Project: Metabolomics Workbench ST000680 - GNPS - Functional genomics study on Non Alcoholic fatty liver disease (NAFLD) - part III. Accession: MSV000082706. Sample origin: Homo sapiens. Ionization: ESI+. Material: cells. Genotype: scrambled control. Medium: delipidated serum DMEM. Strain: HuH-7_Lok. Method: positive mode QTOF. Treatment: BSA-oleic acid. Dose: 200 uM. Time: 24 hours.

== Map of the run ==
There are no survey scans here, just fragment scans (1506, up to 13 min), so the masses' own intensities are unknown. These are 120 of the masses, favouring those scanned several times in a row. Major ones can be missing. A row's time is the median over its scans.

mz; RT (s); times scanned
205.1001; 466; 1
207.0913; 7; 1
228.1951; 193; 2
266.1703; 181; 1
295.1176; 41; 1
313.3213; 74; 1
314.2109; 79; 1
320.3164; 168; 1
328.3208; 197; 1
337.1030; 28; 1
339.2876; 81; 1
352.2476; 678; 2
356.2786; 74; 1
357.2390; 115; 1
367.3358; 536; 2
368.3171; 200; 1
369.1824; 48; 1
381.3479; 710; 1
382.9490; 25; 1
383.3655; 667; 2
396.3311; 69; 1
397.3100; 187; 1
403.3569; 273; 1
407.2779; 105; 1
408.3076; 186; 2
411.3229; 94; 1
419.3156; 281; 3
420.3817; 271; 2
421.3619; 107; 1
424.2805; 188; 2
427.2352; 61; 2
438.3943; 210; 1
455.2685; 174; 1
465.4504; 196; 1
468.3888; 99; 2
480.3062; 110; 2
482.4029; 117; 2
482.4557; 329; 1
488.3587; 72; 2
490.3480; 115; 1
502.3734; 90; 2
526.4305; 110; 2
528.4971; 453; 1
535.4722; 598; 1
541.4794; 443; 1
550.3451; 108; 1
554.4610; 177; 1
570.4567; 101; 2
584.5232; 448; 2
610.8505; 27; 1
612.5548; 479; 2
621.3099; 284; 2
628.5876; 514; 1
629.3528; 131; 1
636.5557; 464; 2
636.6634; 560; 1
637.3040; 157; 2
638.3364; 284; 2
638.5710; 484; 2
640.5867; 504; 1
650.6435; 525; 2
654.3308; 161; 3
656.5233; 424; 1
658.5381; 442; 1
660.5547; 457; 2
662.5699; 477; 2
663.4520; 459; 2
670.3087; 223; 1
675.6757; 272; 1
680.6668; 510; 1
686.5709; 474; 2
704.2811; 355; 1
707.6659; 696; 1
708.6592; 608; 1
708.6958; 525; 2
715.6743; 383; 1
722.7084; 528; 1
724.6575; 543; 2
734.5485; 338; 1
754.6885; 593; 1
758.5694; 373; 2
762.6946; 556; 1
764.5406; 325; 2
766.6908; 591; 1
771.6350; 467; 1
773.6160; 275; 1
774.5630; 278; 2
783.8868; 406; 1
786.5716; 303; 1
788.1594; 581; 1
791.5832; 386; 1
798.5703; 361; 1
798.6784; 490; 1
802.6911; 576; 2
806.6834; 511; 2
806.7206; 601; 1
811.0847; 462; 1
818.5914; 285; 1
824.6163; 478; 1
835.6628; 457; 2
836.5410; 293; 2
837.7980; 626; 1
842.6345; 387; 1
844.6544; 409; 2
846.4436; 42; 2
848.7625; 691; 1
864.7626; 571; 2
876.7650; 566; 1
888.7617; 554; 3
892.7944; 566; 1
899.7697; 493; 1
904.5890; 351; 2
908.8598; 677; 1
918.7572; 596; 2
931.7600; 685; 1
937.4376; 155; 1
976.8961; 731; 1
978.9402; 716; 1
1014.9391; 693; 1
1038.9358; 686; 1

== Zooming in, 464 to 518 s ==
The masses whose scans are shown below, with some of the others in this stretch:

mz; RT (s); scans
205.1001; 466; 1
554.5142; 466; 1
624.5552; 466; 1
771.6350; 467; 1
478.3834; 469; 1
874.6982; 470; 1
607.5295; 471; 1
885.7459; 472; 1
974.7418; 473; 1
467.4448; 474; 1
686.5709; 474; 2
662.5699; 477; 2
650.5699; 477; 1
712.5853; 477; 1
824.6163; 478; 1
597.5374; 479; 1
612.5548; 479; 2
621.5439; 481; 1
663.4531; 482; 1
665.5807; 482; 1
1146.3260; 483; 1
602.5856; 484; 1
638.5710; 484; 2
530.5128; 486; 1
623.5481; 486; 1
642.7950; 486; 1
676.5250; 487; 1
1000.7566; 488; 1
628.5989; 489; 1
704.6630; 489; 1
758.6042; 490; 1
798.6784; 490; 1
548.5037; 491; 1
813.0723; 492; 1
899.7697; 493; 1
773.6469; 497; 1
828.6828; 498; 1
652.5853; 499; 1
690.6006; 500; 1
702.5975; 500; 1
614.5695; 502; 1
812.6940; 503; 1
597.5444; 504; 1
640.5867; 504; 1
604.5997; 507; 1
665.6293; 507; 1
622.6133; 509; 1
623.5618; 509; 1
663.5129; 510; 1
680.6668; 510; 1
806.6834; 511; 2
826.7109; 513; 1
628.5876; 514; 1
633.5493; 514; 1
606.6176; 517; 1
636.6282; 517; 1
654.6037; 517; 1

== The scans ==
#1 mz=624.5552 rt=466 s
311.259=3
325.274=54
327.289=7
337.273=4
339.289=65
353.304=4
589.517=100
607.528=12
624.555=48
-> The fragments point to diacylglycerol: DG 17:1_18:1, C38H70O5, [M+NH4]+.
Fragment ions: 624.555 C38H74NO5+ precursor; 607.528 C38H71O5+ loss of NH3; 589.517 C38H69O4+ loss of H2O + NH3; 339.289 C21H39O3+; 327.289 C20H39O3+; 325.274 C20H37O3+

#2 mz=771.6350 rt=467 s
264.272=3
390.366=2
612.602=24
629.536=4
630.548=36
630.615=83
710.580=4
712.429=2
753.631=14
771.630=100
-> Ion C44H88N2O6P+, likely [M+H]+ of C44H87N2O6P; structure open. Likely class: Organic phosphoric acids and derivatives.
Fragment ions: 771.630 C44H88N2O6P+ precursor; 710.580 C42H81NO5P+ loss of C2H7NO; 630.615 C42H80NO2+; 629.536 C36H74N2O4P+

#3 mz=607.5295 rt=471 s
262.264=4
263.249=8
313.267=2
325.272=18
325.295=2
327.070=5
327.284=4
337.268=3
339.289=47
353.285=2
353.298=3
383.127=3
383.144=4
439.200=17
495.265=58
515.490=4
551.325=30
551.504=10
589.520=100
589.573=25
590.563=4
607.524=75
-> Comes out with scan 1, and together they fit one molecule, C38H70O5, as [M+NH4]+ there and [M+H]+ here. So this ion is probably C38H71O5+.
Fragment ions: 607.524 C38H71O5+ precursor; 589.520 C38H69O4+ loss of H2O; 551.504 C35H67O4+ loss of C3H4O; 339.289 C21H39O3+; 325.272 C20H37O3+

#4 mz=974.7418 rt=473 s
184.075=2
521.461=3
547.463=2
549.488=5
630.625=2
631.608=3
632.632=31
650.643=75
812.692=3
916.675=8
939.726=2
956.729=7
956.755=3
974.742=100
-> Lipid Hex2Cer 42:1;O2 (C54H103NO13, [M+H]+); chains and positions are not fixed.
Fragment ions: 974.742 C54H104NO13+ precursor; 916.675 C50H94NO13+ loss of C4H10; 812.692 C48H94NO8+; 650.643 C42H84NO3+; 632.632 C42H82NO2+; 549.488 C35H65O4+

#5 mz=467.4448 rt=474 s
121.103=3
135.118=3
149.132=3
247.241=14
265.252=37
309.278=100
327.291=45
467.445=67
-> Best ion formula, uncertain: C30H59O3+. Likely class: Fatty Acyls.
Fragment ions: 467.445 C30H59O3+ precursor; 327.291 C20H39O3+; 309.278 C20H37O2+; 265.252 C18H33O+; 247.241 C18H31+

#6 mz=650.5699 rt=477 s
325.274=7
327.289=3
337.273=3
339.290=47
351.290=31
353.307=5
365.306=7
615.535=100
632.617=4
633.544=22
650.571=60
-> Level 3: DG 18:1_19:2 | C40H72O5 | [M+NH4]+.
Fragment ions: 650.571 C40H76NO5+ precursor; 633.544 C40H73O5+ loss of NH3; 615.535 C40H71O4+ loss of H2O + NH3; 365.306 C23H41O3+; 351.290 C22H39O3+; 339.290 C21H39O3+; 325.274 C20H37O3+

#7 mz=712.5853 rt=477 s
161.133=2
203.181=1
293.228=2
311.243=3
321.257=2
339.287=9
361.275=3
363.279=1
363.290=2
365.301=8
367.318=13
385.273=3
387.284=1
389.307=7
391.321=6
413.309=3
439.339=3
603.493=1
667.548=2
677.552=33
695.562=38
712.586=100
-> [M+NH4]+ of DG 42:7, C45H74O5 (rule-based lipid annotation).
Fragment ions: 712.586 C45H78NO5+ precursor; 695.562 C45H75O5+ loss of NH3; 677.552 C45H73O4+ loss of H2O + NH3; 439.339 C26H47O5+; 391.321 C25H43O3+; 389.307 C28H39N+•; 385.273 C25H37O3+; 367.318 C23H43O3+; 363.290 C23H39O3+; 361.275 C23H37O3+; 339.287 C21H39O3+; 321.257 C24H33+

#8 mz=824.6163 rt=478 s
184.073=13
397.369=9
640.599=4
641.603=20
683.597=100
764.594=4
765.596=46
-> Composition C47H87NO8P+; not identified further.
Fragment ions: 764.594 C45H83NO6P+ loss of C2H4O2; 683.597 C45H79O4+; 641.603 C40H81O5+; 184.073 C5H15NO4P+

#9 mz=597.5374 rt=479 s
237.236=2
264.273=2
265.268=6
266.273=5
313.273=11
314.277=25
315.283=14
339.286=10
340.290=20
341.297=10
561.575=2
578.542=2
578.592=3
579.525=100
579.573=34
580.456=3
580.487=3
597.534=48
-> Best ion formula, uncertain: C37H71O5+. What was isolated is the M+2 isotope of that ion.

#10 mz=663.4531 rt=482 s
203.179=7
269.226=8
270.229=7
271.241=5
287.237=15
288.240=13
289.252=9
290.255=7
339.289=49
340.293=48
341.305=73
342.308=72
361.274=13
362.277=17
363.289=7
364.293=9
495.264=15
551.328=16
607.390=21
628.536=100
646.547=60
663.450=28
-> Best ion formula, uncertain: C42H64O4P+. Some main peaks are unassigned, so the spectrum may be mixed.

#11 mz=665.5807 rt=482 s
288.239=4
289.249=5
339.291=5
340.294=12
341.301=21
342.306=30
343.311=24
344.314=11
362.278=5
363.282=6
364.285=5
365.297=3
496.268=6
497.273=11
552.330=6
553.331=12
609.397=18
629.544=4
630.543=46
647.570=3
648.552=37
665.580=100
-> Precursor loses NH3 to 648.552, H2O + NH3 to 630.543.

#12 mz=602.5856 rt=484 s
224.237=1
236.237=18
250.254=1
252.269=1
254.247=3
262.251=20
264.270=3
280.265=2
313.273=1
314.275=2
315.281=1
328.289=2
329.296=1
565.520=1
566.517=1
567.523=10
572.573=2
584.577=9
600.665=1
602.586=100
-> Composition C40H76NO2+; not identified further.
Fragment ions: 602.586 C40H76NO2+ precursor; 584.577 C40H74NO+ loss of H2O; 572.573 C39H74NO+ loss of CH2O; 280.265 C18H34NO+; 264.270 C18H34N+; 262.251 C18H32N+; 254.247 C16H32NO+; 250.254 C17H32N+; 236.237 C16H30N+; 224.237 C15H30N+

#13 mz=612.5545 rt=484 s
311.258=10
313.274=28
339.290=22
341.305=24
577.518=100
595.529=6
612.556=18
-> DG 34:1, C37H70O5, [M+NH4]+; diacylglycerol by its class-specific fragments.
Fragment ions: 612.556 C37H74NO5+ precursor; 595.529 C37H71O5+ loss of NH3; 577.518 C37H69O4+ loss of H2O + NH3; 341.305 C21H41O3+; 339.290 C21H39O3+; 313.274 C19H37O3+; 311.258 C19H35O3+

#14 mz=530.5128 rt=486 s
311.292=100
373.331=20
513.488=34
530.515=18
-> Precursor loses NH3 to 513.488. Tentative formulas, best first: C32H68NO4+, score 0.58. The first would be C32H64O4 as [M+NH4]+. Assuming C32H68NO4+: fragments: 513.488 C32H65O4+, 373.331 C22H45O4+.

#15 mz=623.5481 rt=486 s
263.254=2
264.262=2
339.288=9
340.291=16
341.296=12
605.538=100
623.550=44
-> Best ion formula, uncertain: C39H73O5+. What was isolated is the M+2 isotope of that ion.

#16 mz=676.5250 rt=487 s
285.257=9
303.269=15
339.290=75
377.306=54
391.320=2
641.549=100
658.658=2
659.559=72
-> Composition C39H75KNO5+; not identified further. Another ion of the same compound would help confirm this.

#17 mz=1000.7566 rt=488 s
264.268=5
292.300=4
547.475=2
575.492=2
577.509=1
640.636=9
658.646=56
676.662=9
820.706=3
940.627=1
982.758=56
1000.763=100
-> Ion C56H106NO13+, likely [M+H]+ of C56H105NO13; structure open. Likely class: Sphingolipids.
Fragment ions: 1000.763 C56H106NO13+ precursor; 982.758 C56H104NO12+ loss of H2O; 820.706 C50H94NO7+; 676.662 C44H86NO3+; 658.646 C44H84NO2+; 640.636 C44H82NO+; 292.300 C20H38N+; 264.268 C18H34N+

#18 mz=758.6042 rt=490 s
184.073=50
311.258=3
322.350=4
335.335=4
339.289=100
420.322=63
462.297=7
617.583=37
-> Composition C43H85NO7P+; not identified further.
Fragment ions: 617.583 C41H77O3+; 462.297 C23H45NO6P+; 420.322 C22H47NO4P+; 339.289 C21H39O3+; 184.073 C5H15NO4P+

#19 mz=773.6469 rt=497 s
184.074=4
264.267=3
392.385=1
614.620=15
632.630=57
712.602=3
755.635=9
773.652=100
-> Composition C44H90N2O6P+; not identified further. Likely class: Organic phosphoric acids and derivatives.
Fragment ions: 773.652 C44H90N2O6P+ precursor; 712.602 C42H83NO5P+ loss of C2H7NO; 632.630 C42H82NO2+; 614.620 C42H80NO+; 264.267 C18H34N+

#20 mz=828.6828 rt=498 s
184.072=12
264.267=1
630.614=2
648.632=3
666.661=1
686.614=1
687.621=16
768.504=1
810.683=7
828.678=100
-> Level 3: PC O-40:2 | C48H94NO7P | [M+H]+.
Fragment ions: 828.678 C48H95NO7P+ precursor; 630.614 C42H80NO2+; 264.267 C18H34N+; 184.072 C5H15NO4P+

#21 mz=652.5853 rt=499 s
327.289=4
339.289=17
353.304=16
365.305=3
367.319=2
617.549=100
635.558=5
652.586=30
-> Ion C40H78NO5+, likely [M+NH4]+ of C40H74O5; structure open.
Fragment ions: 652.586 C40H78NO5+ precursor; 635.558 C40H75O5+ loss of NH3; 617.549 C40H73O4+ loss of H2O + NH3; 353.304 C22H41O3+; 339.289 C21H39O3+

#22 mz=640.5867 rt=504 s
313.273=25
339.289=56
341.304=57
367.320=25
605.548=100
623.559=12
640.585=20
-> Lipid: DG 36:1 (C39H74O5, [M+NH4]+).
Fragment ions: 640.585 C39H78NO5+ precursor; 623.559 C39H75O5+ loss of NH3; 605.548 C39H73O4+ loss of H2O + NH3; 367.320 C23H43O3+; 341.304 C21H41O3+; 339.289 C21H39O3+; 313.273 C19H37O3+

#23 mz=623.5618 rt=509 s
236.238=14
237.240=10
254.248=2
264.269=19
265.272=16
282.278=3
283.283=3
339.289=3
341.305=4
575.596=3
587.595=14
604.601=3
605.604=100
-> Comes out with scan 22, and the two masses fit one molecule, C39H74O5, as [M+NH4]+ there and [M+H]+ here. So this ion is probably C39H75O5+.

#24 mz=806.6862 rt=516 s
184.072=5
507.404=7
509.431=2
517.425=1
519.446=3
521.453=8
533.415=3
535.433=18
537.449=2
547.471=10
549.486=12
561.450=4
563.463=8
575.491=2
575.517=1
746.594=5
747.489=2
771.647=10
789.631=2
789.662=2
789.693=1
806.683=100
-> Best ion formula, uncertain: C49H92NO7+.
Fragment ions: 806.683 C49H92NO7+ precursor; 789.662 C49H89O7+ loss of NH3; 771.647 C49H87O6+ loss of H2O + NH3; 563.463 C35H63O5+; 561.450 C35H61O5+; 549.486 C35H65O4+; 547.471 C35H63O4+; 537.449 C33H61O5+; 535.433 C33H59O5+; 521.453 C33H61O4+; 517.425 C33H57O4+; 507.404 C31H55O5+

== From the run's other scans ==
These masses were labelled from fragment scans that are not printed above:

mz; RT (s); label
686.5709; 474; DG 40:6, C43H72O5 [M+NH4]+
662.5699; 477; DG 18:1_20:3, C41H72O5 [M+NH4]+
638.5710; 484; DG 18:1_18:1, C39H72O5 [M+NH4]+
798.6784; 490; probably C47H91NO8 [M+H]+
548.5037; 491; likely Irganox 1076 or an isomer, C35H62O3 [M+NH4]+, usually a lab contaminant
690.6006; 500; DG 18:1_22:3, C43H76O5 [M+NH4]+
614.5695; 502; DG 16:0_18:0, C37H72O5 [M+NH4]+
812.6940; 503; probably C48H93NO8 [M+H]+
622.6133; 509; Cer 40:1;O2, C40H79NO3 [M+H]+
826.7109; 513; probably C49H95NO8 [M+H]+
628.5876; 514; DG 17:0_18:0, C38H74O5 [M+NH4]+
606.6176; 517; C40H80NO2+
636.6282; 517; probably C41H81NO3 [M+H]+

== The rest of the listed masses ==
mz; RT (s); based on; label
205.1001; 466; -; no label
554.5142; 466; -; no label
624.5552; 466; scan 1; DG 17:1_18:1, C38H70O5 [M+NH4]+
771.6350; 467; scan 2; probably C44H87N2O6P [M+H]+
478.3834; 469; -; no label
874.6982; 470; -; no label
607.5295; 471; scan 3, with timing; probably [M+H]+ of the molecule that gives 624.5552 (DG 17:1_18:1)
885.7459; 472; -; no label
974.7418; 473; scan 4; Hex2Cer 42:1;O2, C54H103NO13 [M+H]+
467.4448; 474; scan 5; tentatively C30H59O3+
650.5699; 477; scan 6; DG 18:1_19:2, C40H72O5 [M+NH4]+
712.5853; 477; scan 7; DG 42:7, C45H74O5 [M+NH4]+
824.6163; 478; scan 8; C47H87NO8P+
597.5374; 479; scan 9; perhaps an isotope peak of C37H71O5+
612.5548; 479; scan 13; DG 34:1, C37H70O5 [M+NH4]+
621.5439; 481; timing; probably [M+H]+ of the molecule that gives 638.5710 (DG 18:1_18:1)
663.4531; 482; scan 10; tentatively C42H64O4P+ (the spectrum may be mixed)
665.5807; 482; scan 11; no label
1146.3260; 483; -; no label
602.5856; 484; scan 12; C40H76NO2+
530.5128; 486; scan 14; no label
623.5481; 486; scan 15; perhaps an isotope peak of C39H73O5+
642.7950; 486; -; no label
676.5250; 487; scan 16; probably C39H75KNO5+
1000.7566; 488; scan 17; probably C56H105NO13 [M+H]+
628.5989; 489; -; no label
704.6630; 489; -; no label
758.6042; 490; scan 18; C43H85NO7P+
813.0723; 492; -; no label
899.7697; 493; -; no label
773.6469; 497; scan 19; C44H90N2O6P+
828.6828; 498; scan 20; PC O-40:2, C48H94NO7P [M+H]+
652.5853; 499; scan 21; probably C40H74O5 [M+NH4]+
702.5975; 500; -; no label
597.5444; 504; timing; probably [M+H]+ of the molecule that gives 614.5695 (DG 16:0_18:0)
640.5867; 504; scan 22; DG 36:1, C39H74O5 [M+NH4]+
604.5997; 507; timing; probably [M+H-H2O]+ of the molecule that gives 622.6133 (Cer 40:1;O2)
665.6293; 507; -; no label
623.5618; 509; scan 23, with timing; probably [M+H]+ of the molecule that gives 640.5867 (DG 36:1)
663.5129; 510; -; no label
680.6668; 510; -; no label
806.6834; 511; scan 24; tentatively C49H92NO7+
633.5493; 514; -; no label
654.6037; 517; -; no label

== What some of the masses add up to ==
- At 466 s, 2 masses probably come from one molecule, DG 17:1_18:1 (C38H70O5): 624.5552 [M+NH4]+ and 607.5295 [M+H]+.
- At 484 s, 2 masses probably come from one molecule, DG 18:1_18:1 (C39H72O5): 638.5710 [M+NH4]+ and 621.5439 [M+H]+.
- At 502 s, 2 masses probably come from one molecule, DG 16:0_18:0 (C37H72O5): 614.5695 [M+NH4]+ and 597.5444 [M+H]+.
- At 504 s, 2 masses probably come from one molecule, DG 36:1 (C39H74O5): 640.5867 [M+NH4]+ and 623.5618 [M+H]+.
- At 509 s, 2 masses probably come from one molecule, Cer 40:1;O2 (C40H79NO3): 622.6133 [M+H]+ and 604.5997 [M+H-H2O]+.